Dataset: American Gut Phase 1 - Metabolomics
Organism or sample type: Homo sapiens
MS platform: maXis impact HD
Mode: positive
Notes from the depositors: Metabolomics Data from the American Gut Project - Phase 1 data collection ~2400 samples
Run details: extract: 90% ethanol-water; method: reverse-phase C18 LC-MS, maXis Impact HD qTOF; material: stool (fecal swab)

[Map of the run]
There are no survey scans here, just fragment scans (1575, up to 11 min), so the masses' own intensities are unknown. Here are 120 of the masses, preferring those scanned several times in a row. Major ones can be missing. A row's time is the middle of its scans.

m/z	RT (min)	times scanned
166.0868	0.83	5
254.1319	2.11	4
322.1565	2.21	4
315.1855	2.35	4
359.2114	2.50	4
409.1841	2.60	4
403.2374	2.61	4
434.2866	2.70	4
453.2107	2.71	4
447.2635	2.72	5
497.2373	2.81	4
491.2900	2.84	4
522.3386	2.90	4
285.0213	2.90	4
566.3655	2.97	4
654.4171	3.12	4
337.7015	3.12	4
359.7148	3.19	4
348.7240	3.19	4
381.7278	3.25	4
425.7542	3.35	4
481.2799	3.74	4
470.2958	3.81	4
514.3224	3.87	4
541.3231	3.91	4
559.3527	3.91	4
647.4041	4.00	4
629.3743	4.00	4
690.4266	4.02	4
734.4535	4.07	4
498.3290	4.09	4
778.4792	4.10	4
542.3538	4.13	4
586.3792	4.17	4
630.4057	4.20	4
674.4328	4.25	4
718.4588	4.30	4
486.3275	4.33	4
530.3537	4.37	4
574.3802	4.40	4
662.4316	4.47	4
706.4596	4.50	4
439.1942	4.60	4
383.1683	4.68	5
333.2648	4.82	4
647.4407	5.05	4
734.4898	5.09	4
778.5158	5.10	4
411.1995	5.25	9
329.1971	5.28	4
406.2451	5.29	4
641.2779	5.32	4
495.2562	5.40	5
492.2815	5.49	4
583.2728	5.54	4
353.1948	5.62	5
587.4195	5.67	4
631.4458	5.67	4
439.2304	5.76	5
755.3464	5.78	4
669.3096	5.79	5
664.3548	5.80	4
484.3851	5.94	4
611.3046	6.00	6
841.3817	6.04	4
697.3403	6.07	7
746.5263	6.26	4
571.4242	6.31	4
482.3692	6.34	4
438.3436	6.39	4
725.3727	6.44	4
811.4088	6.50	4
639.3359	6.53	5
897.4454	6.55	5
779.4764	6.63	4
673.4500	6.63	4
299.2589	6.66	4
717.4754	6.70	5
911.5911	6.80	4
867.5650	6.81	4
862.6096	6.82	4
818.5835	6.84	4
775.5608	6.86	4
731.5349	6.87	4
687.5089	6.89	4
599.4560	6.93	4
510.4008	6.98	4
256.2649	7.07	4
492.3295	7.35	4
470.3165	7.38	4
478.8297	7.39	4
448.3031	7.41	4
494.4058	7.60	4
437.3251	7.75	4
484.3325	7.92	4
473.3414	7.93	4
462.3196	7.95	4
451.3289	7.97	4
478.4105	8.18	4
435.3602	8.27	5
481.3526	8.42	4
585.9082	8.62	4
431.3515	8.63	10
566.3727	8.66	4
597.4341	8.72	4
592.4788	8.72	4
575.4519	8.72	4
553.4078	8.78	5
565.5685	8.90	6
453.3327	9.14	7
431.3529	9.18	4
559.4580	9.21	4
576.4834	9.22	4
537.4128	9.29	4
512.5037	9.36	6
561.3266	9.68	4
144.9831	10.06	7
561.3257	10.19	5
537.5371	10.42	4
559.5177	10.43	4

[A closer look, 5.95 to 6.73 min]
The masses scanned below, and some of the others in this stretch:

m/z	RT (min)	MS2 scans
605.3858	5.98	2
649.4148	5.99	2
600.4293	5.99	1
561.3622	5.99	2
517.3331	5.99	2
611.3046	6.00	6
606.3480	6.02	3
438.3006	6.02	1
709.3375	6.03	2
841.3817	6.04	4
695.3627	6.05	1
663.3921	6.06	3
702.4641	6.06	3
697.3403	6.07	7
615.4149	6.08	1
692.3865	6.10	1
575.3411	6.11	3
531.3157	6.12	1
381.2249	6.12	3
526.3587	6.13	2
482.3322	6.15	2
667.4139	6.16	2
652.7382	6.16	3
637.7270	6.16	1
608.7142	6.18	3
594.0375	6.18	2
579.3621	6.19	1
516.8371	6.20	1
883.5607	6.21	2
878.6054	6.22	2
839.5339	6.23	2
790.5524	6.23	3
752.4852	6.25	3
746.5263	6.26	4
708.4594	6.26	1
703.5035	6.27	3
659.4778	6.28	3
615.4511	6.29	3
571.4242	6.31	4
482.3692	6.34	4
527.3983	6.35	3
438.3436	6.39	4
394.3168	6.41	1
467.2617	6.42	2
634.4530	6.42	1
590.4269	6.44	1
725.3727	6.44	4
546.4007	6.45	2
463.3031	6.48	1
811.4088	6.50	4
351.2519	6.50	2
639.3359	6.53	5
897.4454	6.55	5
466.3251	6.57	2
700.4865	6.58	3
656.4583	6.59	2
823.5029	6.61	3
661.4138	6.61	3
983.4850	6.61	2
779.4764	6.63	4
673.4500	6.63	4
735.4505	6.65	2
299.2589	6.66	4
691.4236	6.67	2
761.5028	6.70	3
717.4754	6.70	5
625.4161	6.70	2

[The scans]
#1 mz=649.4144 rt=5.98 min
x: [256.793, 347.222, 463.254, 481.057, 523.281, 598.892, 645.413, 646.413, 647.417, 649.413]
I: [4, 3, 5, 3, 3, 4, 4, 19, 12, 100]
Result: Best ion formula, uncertain: C31H62NaO12+. This ion alone may not settle the call.

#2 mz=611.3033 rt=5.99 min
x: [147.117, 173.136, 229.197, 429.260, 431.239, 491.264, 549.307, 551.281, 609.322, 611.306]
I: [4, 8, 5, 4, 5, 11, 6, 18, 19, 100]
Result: Best ion formula, uncertain: C29H48NaO12+. A better scan would help confirm this.
Peak assignments: 611.306 = precursor | 551.281 = C27H44NaO10+ | 491.264 = C27H39O8+ | 431.239 = C23H36NaO6+ | 147.117 = C11H15+

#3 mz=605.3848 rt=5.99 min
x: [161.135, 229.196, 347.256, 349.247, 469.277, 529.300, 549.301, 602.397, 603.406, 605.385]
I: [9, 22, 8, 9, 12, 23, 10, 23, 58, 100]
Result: Best ion formula, uncertain: C29H58NaO11+. This ion alone may not settle the call.

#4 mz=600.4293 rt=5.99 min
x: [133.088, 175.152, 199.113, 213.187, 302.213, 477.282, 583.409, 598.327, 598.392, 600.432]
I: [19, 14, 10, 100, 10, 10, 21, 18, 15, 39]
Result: The ion is C29H62NO11+. A better scan would help confirm this. Some main peaks are unassigned, so the spectrum may be mixed.

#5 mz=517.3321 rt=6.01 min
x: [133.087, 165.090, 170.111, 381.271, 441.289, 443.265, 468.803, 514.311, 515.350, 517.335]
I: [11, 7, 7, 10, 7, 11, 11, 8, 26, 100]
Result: Unknown.

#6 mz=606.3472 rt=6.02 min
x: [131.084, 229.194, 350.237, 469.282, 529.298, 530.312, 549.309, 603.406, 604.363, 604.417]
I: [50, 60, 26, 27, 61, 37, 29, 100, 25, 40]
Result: Best ion formula, uncertain: C29H52NO12+. A better scan would help confirm this.

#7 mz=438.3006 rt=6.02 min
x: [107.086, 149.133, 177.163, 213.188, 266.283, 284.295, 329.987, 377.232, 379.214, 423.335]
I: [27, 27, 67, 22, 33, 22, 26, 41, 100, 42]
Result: By mass alone: 149.133 C11H17+, 107.086 C8H11+.

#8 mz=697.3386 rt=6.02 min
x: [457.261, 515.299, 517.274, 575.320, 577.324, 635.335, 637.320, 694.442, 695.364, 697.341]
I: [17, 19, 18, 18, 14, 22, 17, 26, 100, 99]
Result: Best ion formula, uncertain: C33H54NaO14+. A better scan would help confirm this.

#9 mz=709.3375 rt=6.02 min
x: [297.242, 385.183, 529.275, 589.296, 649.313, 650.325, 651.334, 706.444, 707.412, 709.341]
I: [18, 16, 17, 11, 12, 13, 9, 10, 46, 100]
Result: Best ion formula, uncertain: C34H54NaO14+. A better scan would help confirm this.

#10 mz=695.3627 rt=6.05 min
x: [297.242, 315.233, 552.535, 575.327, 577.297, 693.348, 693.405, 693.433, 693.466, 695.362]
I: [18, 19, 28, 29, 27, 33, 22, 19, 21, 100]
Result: The ion is C36H55O13+. A better scan would help confirm this.

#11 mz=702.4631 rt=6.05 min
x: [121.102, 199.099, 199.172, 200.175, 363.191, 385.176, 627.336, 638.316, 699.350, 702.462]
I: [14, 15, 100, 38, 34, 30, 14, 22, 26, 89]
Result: Best ion formula, uncertain: C33H68NO14+. A better scan would help confirm this.

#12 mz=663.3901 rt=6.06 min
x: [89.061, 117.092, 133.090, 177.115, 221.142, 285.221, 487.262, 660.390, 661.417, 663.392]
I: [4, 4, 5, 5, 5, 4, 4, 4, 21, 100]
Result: Best ion formula, uncertain: C33H59O13+. A better scan would help confirm this.

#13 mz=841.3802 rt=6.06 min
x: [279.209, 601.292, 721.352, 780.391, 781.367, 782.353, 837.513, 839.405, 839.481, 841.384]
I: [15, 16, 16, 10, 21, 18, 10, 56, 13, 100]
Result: Best ion formula, uncertain: C39H62NaO18+. This ion alone may not settle the call.

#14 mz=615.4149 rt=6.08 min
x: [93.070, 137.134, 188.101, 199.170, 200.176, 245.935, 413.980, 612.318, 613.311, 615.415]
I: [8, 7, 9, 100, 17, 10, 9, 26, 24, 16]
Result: By mass alone: 93.070 C7H9+.

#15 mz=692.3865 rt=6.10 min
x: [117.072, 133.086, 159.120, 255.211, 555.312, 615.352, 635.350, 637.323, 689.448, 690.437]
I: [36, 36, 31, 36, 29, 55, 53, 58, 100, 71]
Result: Best ion formula, uncertain: C33H58NO14+. A better scan would help confirm this.

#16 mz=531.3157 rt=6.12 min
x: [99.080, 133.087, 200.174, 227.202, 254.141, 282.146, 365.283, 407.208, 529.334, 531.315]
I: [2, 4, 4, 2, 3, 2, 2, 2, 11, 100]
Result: Best ion formula, uncertain: C27H47O10+. A better scan would help confirm this.

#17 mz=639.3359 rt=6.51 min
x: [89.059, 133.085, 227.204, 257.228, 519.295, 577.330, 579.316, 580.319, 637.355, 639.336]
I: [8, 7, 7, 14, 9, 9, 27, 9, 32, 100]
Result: Best ion formula, uncertain: C31H52NaO12+. A better scan would help confirm this.
Peak assignments: 639.336 = precursor | 577.330 = C30H50NaO9+ | 89.059 = C4H9O2+

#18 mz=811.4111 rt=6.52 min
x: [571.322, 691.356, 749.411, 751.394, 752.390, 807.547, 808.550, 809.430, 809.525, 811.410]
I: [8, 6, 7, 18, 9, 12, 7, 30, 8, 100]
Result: Best ion formula, uncertain: C39H64NaO16+. A better scan would help confirm this.

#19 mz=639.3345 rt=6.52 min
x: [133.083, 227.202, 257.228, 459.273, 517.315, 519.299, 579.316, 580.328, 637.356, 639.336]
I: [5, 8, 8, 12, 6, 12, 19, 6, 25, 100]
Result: Best ion formula, uncertain: C31H52NaO12+. A better scan would help confirm this.

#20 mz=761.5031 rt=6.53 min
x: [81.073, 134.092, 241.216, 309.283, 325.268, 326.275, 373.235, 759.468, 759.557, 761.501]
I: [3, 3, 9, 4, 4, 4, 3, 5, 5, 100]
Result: Best ion formula, uncertain: C40H73O13+. A better scan would help confirm this.

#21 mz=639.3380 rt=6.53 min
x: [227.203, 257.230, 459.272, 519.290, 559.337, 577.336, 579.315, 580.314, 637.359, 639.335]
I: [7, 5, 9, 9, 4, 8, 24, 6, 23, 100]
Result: Best ion formula, uncertain: C31H52NaO12+. A better scan would help confirm this.

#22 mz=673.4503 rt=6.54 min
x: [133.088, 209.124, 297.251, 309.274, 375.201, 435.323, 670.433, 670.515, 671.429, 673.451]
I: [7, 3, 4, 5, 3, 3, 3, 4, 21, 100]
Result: Best ion formula, uncertain: C36H65O11+. A better scan would help confirm this.

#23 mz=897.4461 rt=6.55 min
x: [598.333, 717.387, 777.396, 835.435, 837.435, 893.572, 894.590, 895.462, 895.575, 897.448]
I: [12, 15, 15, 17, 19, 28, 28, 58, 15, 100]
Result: Best ion formula, uncertain: C43H70NaO18+. A better scan would help confirm this.

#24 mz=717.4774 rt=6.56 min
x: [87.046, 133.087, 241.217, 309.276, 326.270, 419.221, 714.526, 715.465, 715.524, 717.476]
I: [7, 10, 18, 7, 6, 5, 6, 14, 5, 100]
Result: Best ion formula, uncertain: C38H69O12+. A better scan would help confirm this.

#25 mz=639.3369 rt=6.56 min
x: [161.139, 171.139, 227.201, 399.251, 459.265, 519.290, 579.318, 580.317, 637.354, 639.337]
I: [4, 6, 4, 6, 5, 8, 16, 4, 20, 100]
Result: Best ion formula, uncertain: C31H52NaO12+. A better scan would help confirm this.

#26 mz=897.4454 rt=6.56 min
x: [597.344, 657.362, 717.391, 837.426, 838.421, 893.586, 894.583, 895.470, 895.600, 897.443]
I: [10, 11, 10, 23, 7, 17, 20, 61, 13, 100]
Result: Best ion formula, uncertain: C43H70NaO18+. A better scan would help confirm this.

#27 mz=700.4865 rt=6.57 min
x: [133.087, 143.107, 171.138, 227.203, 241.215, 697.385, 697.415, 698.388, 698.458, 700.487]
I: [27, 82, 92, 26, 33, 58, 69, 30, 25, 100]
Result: Best ion formula, uncertain: C34H70NO13+. A better scan would help confirm this.

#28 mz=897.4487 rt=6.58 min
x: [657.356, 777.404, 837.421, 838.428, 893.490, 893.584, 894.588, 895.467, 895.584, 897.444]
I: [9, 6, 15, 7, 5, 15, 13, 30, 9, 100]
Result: Best ion formula, uncertain: C43H70NaO18+. A better scan would help confirm this.

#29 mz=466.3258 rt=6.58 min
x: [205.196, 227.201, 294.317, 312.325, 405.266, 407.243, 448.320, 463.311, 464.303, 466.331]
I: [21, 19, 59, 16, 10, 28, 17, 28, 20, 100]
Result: A weak lead: LPE O-18:1, C23H48NO6P, [M+H]+. A better scan would help confirm this.
Peak assignments: 466.331 = precursor | 448.320 = C23H47NO5P+ | 312.325 = C20H42NO+ | 294.317 = C20H40N+ | 227.201 = C14H27O2+

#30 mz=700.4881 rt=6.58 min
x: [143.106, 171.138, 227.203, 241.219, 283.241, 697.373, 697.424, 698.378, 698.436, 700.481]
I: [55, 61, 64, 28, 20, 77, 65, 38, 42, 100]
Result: By mass alone: 171.138 C10H19O2+.

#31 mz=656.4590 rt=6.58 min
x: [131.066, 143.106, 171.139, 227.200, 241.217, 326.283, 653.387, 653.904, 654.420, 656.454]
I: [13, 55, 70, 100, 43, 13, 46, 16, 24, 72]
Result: Best ion formula, uncertain: C32H66NO12+. A better scan would help confirm this.

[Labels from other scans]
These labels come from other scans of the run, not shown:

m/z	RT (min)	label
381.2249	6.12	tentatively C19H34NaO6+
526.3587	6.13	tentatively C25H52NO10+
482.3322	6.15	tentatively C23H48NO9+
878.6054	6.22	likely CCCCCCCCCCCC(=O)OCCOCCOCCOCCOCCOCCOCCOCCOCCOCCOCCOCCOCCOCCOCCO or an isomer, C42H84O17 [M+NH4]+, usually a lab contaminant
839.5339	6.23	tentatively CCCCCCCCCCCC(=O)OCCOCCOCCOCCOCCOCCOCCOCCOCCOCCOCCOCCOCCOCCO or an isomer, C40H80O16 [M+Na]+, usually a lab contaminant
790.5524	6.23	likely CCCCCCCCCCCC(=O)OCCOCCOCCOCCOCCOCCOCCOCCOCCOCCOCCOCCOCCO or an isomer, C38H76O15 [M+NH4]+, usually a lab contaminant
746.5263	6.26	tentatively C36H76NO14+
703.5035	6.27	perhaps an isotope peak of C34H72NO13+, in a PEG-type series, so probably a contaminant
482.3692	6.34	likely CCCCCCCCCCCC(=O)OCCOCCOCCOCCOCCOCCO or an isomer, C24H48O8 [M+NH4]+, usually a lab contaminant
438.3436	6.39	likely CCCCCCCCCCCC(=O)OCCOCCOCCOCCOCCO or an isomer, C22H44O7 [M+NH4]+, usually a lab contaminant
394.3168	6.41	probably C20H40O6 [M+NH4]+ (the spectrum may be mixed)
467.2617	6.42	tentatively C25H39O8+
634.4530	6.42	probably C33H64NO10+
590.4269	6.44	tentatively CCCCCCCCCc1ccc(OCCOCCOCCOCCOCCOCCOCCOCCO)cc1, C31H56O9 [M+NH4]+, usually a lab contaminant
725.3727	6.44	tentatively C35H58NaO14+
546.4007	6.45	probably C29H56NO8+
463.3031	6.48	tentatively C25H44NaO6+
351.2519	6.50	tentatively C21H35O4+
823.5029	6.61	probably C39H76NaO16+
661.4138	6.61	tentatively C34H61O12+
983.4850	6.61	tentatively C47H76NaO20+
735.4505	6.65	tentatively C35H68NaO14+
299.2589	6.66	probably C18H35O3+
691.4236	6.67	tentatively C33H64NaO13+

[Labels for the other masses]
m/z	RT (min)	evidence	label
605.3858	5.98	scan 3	tentatively C29H58NaO11+
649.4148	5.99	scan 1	tentatively C31H62NaO12+
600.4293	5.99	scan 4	probably C29H62NO11+ (the spectrum may be mixed)
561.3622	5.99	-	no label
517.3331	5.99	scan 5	no label
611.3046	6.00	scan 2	tentatively C29H48NaO12+
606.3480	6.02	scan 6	tentatively C29H52NO12+
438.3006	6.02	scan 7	no label
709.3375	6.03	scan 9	tentatively C34H54NaO14+
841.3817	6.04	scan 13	tentatively C39H62NaO18+
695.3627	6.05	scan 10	probably C36H55O13+
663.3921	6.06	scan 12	tentatively C33H59O13+
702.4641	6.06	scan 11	tentatively C33H68NO14+
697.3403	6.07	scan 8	tentatively C33H54NaO14+
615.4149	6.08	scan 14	no label
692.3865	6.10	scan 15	tentatively C33H58NO14+
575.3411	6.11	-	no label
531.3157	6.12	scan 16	tentatively C27H47O10+
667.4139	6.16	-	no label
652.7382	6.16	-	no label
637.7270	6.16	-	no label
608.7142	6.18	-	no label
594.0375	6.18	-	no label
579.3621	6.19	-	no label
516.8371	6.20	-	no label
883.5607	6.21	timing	probably [M+Na]+ of the molecule that gives 878.6054 (C42H84O17), usually a lab contaminant
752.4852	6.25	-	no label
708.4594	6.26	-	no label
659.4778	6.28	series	likely a PEG-type polymer or detergent, in a series 44.026 Da apart in neutral mass
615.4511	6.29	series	likely a PEG-type polymer or detergent, in a series 44.026 Da apart in neutral mass
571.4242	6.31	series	likely a PEG-type polymer or detergent, in a series 44.026 Da apart in neutral mass
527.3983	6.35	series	likely a PEG-type polymer or detergent, in a series 44.026 Da apart in neutral mass
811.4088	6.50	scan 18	tentatively C39H64NaO16+
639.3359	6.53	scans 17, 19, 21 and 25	tentatively C31H52NaO12+
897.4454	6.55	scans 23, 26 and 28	tentatively C43H70NaO18+
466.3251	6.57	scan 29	tentatively LPE O-18:1, C23H48NO6P [M+H]+
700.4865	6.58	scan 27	tentatively C34H70NO13+
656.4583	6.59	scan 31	tentatively C32H66NO12+
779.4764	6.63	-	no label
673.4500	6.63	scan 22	tentatively C36H65O11+, in a PEG-type series, so probably a contaminant
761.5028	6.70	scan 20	tentatively C40H73O13+, in a PEG-type series, so probably a contaminant
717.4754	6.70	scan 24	tentatively C38H69O12+, in a PEG-type series, so probably a contaminant
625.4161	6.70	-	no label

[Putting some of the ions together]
- At 6.22 min, 2 masses probably come from one molecule, likely CCCCCCCCCCCC(=O)OCCOCCOCCOCCOCCOCCOCCOCCOCCOCCOCCOCCOCCOCCOCCO or an isomer (C42H84O17), usually a lab contaminant: 878.6054 [M+NH4]+ and 883.5607 [M+Na]+.